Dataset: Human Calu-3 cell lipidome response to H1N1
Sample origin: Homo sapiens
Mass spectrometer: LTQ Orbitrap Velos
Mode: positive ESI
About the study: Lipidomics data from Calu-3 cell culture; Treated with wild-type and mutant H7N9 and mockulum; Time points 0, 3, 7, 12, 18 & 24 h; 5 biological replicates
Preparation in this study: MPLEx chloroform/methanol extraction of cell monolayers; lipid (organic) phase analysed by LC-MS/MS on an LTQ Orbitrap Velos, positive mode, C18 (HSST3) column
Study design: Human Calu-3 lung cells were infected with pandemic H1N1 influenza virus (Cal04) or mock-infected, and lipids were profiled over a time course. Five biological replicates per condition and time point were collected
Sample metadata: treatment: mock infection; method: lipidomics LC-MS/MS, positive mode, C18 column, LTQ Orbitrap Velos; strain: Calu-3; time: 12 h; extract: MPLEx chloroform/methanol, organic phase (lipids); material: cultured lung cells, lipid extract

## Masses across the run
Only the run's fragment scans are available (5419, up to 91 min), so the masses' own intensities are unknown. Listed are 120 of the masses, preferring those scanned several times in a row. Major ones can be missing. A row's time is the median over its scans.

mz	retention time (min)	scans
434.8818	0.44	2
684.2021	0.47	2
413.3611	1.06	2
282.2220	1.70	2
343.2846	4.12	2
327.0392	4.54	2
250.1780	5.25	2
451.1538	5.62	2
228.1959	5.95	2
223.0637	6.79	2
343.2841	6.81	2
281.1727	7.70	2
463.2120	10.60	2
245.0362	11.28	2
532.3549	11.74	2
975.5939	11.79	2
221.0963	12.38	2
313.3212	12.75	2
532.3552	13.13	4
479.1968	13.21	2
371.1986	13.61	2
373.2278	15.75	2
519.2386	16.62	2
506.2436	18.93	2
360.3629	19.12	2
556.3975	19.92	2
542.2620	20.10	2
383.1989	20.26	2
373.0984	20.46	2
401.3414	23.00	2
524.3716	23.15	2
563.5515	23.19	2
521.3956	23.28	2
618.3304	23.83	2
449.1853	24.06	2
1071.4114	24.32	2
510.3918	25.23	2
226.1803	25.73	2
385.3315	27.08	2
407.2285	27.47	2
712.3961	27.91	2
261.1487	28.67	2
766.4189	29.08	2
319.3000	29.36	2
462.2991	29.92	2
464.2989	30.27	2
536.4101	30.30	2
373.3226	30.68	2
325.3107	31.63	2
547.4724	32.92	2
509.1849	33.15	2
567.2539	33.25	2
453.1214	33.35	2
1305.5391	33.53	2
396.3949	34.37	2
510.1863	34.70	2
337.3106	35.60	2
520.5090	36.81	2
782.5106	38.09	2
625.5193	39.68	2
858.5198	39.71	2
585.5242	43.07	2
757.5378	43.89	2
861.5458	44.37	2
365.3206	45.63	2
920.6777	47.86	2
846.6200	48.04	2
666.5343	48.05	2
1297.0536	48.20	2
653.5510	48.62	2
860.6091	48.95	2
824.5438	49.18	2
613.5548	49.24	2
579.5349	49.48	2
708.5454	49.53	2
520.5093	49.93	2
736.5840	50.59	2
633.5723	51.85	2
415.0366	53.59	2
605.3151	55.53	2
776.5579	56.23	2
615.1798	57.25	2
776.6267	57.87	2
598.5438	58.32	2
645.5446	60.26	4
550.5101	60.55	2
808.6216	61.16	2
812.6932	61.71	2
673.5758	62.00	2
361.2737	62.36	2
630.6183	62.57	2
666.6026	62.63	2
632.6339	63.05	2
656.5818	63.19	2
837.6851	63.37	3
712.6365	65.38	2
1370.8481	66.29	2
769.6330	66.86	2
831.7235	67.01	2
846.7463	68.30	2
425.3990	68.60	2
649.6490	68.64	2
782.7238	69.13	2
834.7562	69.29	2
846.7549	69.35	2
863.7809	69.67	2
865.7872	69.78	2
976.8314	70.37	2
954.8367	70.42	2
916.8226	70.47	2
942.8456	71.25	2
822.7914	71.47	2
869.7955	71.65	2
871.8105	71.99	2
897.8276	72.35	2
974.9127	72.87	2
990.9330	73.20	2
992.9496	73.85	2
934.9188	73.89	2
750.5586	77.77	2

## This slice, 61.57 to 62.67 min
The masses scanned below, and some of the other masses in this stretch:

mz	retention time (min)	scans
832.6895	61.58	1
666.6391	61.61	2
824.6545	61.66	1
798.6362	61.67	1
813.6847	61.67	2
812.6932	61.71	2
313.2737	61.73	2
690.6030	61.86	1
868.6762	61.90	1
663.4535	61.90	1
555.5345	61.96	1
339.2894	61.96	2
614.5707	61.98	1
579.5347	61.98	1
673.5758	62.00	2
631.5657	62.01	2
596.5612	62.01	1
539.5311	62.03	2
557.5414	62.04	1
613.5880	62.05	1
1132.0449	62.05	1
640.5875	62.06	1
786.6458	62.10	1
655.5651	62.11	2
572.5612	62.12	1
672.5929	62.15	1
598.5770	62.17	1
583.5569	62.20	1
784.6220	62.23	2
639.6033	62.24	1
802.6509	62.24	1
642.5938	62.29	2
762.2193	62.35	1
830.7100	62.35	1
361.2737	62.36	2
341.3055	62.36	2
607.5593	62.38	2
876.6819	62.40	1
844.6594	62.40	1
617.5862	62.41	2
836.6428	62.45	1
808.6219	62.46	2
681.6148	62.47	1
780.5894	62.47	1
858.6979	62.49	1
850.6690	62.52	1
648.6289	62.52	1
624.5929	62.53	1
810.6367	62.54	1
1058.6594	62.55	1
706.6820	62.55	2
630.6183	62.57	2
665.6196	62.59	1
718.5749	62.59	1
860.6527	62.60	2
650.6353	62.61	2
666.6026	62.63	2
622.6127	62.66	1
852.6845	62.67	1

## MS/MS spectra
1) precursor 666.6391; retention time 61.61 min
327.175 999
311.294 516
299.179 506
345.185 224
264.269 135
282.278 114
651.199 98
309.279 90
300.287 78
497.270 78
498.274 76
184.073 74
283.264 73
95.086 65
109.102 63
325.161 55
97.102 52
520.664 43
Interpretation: Best ion formula, uncertain: C42H84NO4+.

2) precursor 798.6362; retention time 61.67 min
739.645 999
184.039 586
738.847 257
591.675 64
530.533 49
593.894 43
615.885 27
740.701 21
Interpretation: Best ion formula, uncertain: C46H89NO7P+. This scan alone may not settle the call.

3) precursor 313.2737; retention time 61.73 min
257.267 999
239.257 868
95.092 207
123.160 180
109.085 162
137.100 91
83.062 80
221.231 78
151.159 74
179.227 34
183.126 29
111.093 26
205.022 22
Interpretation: The ion is C19H37O3+. This scan alone may not settle the call.

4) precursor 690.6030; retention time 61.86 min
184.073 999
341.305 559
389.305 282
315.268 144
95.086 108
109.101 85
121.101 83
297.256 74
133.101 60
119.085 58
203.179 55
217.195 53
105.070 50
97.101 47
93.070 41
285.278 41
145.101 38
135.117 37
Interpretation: Level 3: DG 18:0_22:4 | C43H76O5 | [M+NH4]+. Double-bond positions are not determined.
Peak assignments: 93.070: C7H9+; 95.086: C7H11+; 97.101: C7H13+; 105.070: C8H9+; 109.101: C8H13+; 119.085: C9H11+; 121.101: C9H13+; 133.101: C10H13+; 203.179: C15H23+; 217.195: C16H25+; 285.278: C18H37O2+; 297.256: C22H33+; 315.268: C22H35O+; 341.305: C21H41O3+; 389.305: C25H41O3+

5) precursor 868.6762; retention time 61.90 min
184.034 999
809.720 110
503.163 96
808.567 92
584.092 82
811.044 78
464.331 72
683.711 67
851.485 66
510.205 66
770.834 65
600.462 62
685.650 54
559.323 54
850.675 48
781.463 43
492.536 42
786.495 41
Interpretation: Best ion formula, uncertain: C50H95NO8P+. This scan alone may not settle the call.

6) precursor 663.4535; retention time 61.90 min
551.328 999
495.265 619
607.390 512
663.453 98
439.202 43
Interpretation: [M+H]+ of C42H63O4P, probably Tris(2,4-di-tert-butylphenyl)phosphate, CC(C)(C)c1ccc(OP(=O)(Oc2ccc(C(C)(C)C)cc2C(C)(C)C)Oc2ccc(C(C)(C)C)cc2C(C)(C)C)c(C(C)(C)C)c1. Confidence 0.80.
Ranked candidates for C42H63O4P [M+H]+: Tris(2,4-di-tert-butylphenyl)phosphate, CC(C)(C)c1ccc(OP(=O)(Oc2ccc(C(C)(C)C)cc2C(C)(C)C)Oc2ccc(C(C)(C)C)cc2C(C)(C)C)c(C(C)(C)C)c1: 0.80; tris(3,5-ditert-butylphenyl) phosphate, CC(C)(C)c1cc(OP(=O)(Oc2cc(C(C)(C)C)cc(C(C)(C)C)c2)Oc2cc(C(C)(C)C)cc(C(C)(C)C)c2)cc(C(C)(C)C)c1: 0.04; none of these: 0.16
Peak assignments: 439.202: C26H32O4P+; 495.265: C30H40O4P+; 551.328: C34H48O4P+; 607.390: C38H56O4P+ (loss of C4H8); 663.453: C42H64O4P+ precursor

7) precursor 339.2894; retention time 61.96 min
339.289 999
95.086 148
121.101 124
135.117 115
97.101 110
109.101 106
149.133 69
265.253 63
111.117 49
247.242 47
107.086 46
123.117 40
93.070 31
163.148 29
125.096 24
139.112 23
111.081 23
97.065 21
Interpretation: [M+H-H2O]+ of MG 18:1, C21H40O4; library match, given at the level the spectrum supports.
Peak assignments: 93.070: C7H9+; 95.086: C7H11+; 97.065: C6H9O+; 97.101: C7H13+; 107.086: C8H11+; 109.101: C8H13+; 111.081: C7H11O+; 111.117: C8H15+; 121.101: C9H13+; 123.117: C9H15+; 125.096: C8H13O+; 135.117: C10H15+; 139.112: C9H15O+; 149.133: C11H17+; 163.148: C12H19+; 247.242: C18H31+ (loss of C3H8O3); 265.253: C18H33O+ (loss of C3H6O2); 339.289: C21H39O3+ precursor

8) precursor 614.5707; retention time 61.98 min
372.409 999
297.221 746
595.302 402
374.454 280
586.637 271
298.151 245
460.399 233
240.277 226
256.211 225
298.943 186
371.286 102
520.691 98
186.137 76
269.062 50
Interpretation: Best ion formula, uncertain: C37H76NO5+. This scan alone may not settle the call.

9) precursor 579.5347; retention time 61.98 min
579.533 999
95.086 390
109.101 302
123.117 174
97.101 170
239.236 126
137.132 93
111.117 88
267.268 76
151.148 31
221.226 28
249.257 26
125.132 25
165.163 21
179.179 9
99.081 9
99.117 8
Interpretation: The ion is C37H71O4+. Confidence 1.00. Class: Glycerolipids.
Peak assignments: 95.086: C7H11+; 97.101: C7H13+; 109.101: C8H13+; 111.117: C8H15+; 123.117: C9H15+; 125.132: C9H17+; 137.132: C10H17+; 151.148: C11H19+; 165.163: C12H21+; 221.226: C16H29+; 239.236: C16H31O+; 249.257: C18H33+; 267.268: C18H35O+; 579.533: C37H71O4+ precursor

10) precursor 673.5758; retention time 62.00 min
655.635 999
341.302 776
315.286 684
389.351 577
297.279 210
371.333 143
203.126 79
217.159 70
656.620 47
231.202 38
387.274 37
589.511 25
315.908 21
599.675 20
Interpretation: Best ion formula, uncertain: C43H77O5+. Much of the strong signal is not assigned to this ion.

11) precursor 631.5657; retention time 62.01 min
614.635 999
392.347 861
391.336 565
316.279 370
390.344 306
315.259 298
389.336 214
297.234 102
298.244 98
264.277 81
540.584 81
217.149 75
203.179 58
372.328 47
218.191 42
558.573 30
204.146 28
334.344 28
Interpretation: The ion is C41H75O4+. This scan alone may not settle the call. Much of the strong signal is not assigned to this ion.

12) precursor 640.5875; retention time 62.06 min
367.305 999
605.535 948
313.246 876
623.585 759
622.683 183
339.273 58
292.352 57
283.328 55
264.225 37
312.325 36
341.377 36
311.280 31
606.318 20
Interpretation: Best ion formula, uncertain: C39H78NO5+.

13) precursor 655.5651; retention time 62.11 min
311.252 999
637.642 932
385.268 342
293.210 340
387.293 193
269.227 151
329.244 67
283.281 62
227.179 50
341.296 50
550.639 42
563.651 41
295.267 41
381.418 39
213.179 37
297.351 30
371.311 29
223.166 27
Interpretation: Best ion formula, uncertain: C43H75O4+. Much of the strong signal is not assigned to this ion.

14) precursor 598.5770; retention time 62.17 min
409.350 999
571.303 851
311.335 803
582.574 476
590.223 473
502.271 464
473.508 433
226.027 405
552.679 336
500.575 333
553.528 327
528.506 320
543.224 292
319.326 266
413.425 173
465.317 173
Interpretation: Best ion formula, uncertain: C37H76NO4+.

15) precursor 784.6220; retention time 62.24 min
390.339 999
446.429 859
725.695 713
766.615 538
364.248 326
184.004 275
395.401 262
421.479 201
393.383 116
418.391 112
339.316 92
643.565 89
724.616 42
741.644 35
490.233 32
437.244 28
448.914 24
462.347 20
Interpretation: Best ion formula, uncertain: C45H87NO7P+.

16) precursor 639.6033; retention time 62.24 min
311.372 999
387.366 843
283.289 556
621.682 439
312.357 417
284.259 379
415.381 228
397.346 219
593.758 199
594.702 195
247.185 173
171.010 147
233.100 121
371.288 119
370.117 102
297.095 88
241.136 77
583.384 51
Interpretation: Best ion formula, uncertain: C39H79N2O4+. This ion alone may not settle the call. Much of the strong signal is not assigned to this ion.

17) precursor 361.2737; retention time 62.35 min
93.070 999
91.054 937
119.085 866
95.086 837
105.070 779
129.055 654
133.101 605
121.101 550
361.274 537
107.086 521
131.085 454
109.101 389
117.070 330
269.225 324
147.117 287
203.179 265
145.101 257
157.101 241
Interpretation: The ion is C23H37O3+. Confidence 1.00.
Peak assignments: 91.054: C7H7+; 93.070: C7H9+; 95.086: C7H11+; 105.070: C8H9+; 107.086: C8H11+; 109.101: C8H13+; 117.070: C9H9+; 119.085: C9H11+; 121.101: C9H13+; 129.055: C6H9O3+; 131.085: C10H11+; 133.101: C10H13+; 145.101: C11H13+; 147.117: C11H15+; 157.101: C12H13+; 203.179: C15H23+; 269.225: C20H29+ (loss of C3H8O3); 361.274: C23H37O3+ precursor

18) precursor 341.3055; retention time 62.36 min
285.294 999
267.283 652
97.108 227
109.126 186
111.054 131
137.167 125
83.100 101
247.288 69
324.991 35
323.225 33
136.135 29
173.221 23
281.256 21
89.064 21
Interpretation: The ion is C21H41O3+. This scan alone may not settle the call.

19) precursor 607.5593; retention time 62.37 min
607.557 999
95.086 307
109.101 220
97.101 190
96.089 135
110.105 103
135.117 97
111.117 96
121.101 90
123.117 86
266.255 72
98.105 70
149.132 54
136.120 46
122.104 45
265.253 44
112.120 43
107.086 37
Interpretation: By mass alone: 149.132 C11H17+, 135.117 C10H15+, 123.117 C9H15+, 121.101 C9H13+, 111.117 C8H15+, 109.101 C8H13+, 107.086 C8H11+, 97.101 C7H13+, 95.086 C7H11+.

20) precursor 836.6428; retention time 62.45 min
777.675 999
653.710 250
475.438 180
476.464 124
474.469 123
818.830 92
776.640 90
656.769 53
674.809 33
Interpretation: Best ion formula, uncertain: C49H89NO7P+. What was isolated is the M+2 isotope of that ion.

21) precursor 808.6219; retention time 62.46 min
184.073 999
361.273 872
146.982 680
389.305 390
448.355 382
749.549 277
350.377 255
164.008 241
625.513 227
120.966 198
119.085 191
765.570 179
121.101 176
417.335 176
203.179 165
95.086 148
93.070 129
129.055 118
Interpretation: The ion is C47H87NO7P+. Confidence 0.92.
Peak assignments: 93.070: C7H9+; 95.086: C7H11+; 119.085: C9H11+; 121.101: C9H13+; 129.055: C6H9O3+; 184.073: C5H15NO4P+; 203.179: C15H23+; 350.377: C24H48N+; 361.273: C23H37O3+; 389.305: C25H41O3+; 417.335: C27H45O3+; 448.355: C24H51NO4P+; 749.549: C44H78O7P+ (loss of C3H9N); 765.570: C44H80NO7P+•

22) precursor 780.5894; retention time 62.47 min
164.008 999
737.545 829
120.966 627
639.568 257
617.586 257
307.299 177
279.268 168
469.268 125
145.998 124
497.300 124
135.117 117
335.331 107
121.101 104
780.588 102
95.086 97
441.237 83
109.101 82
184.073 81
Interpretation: Mass differences fit C2H8NO4P to 639.568. By mass alone: 135.117 C10H15+, 121.101 C9H13+, 109.101 C8H13+, 95.086 C7H11+.

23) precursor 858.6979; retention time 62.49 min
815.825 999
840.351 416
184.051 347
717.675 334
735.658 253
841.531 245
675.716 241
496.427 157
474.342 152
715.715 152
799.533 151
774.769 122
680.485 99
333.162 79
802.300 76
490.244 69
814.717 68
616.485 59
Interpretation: Fragments are those of a phosphatidylethanolamine. Mass fits PE 44:1, C49H96NO8P, as [M+H]+.
Peak assignments: 184.051: C12H8O2+•; 333.162: C19H26O3P+; 717.675: C47H89O4+

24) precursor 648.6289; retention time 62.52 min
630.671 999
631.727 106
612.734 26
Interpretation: Reads as inorganic or metal-containing ion. Confidence 0.65.

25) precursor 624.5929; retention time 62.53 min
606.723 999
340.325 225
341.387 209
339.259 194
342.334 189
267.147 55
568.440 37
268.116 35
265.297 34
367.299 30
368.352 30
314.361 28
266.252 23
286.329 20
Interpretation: Best ion formula, uncertain: C39H78NO4+. Much of the strong signal is not assigned to this ion.

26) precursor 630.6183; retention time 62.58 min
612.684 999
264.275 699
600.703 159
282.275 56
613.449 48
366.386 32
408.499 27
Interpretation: The ion is C42H80NO2+. This scan alone may not settle the call. Much of the strong signal is not assigned to this ion.

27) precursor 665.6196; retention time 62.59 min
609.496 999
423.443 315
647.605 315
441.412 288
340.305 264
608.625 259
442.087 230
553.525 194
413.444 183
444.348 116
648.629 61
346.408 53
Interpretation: Best ion formula, uncertain: C41H81N2O4+. This ion alone may not settle the call.

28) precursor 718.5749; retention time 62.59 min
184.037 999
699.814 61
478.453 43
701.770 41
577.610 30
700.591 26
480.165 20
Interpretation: Best ion formula, uncertain: C40H81NO7P+. Confidence 0.64.
Peak assignments: 184.037: C4H11NO5P+

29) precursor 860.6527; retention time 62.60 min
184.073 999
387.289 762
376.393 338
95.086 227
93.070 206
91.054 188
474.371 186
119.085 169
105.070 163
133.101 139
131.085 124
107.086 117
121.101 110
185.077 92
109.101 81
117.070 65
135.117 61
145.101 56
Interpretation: The ion is C51H91NO7P+. Confidence 0.93.
Peak assignments: 91.054: C7H7+; 93.070: C7H9+; 95.086: C7H11+; 105.070: C8H9+; 107.086: C8H11+; 109.101: C8H13+; 117.070: C9H9+; 119.085: C9H11+; 121.101: C9H13+; 131.085: C10H11+; 133.101: C10H13+; 135.117: C10H15+; 145.101: C11H13+; 184.073: C5H15NO4P+; 376.393: C26H50N+; 387.289: C25H39O3+; 474.371: C26H53NO4P+

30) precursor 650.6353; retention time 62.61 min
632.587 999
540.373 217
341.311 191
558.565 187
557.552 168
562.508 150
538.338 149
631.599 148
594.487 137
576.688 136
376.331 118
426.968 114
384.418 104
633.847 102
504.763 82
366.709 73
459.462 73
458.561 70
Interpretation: Best ion formula, uncertain: C42H82NO3+. What was isolated is the M+2 isotope of that ion.

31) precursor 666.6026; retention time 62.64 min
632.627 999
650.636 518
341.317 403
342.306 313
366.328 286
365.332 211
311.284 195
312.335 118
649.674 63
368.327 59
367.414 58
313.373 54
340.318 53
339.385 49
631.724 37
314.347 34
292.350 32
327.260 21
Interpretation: The ion is C41H80NO5+. This scan alone may not settle the call. Much of the strong signal is not assigned to this ion.

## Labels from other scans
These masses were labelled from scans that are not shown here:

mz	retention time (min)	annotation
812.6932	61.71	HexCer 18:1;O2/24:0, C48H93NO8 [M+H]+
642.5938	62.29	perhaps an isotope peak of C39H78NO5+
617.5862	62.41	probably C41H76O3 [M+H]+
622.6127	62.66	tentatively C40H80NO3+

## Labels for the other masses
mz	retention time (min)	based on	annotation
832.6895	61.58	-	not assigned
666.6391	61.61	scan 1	tentatively C42H84NO4+
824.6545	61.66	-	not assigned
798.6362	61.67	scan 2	tentatively C46H89NO7P+
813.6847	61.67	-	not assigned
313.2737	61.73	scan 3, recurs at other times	probably C19H37O3+ (perhaps background, or a peak's tail)
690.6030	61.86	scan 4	DG 18:0_22:4, C43H76O5 [M+NH4]+
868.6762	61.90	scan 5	tentatively C50H95NO8P+
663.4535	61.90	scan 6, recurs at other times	likely Tris(2,4-di-tert-butylphenyl)phosphate, C42H63O4P [M+H]+, usually a lab contaminant (perhaps background, or a peak's tail)
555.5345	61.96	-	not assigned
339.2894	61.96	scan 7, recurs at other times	putatively MG 18:1, C21H40O4 [M+H-H2O]+ (perhaps background, or a peak's tail)
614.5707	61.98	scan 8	tentatively C37H76NO5+
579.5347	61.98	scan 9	C37H71O4+
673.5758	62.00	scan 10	tentatively C43H77O5+ (the spectrum may be mixed)
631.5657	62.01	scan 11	probably C41H75O4+ (the spectrum may be mixed)
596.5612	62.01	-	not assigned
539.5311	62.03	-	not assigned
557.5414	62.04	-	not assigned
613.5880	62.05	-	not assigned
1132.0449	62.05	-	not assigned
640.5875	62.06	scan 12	tentatively C39H78NO5+
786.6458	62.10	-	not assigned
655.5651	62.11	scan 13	tentatively C43H75O4+ (the spectrum may be mixed)
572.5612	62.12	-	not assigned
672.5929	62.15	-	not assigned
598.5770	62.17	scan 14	tentatively C37H76NO4+
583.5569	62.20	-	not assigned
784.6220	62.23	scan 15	tentatively C45H87NO7P+
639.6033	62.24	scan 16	tentatively C39H79N2O4+ (the spectrum may be mixed)
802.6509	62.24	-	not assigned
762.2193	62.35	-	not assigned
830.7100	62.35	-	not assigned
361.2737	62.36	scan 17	C23H37O3+
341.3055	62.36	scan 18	probably C21H41O3+
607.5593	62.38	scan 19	not assigned
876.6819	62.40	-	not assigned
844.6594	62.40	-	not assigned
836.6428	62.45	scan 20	perhaps an isotope peak of C49H89NO7P+
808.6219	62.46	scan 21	C47H87NO7P+
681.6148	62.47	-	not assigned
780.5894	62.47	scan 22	not assigned
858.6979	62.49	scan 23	PE 44:1, C49H96NO8P [M+H]+
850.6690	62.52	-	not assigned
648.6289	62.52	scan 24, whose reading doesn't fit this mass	not assigned
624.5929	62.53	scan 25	tentatively C39H78NO4+ (the spectrum may be mixed)
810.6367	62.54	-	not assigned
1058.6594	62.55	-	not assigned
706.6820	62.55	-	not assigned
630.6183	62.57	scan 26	probably C42H80NO2+ (the spectrum may be mixed)
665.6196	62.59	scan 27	tentatively C41H81N2O4+
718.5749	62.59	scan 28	tentatively C40H81NO7P+
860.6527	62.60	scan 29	C51H91NO7P+
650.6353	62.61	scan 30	perhaps an isotope peak of C42H82NO3+
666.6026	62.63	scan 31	probably C41H80NO5+ (the spectrum may be mixed)
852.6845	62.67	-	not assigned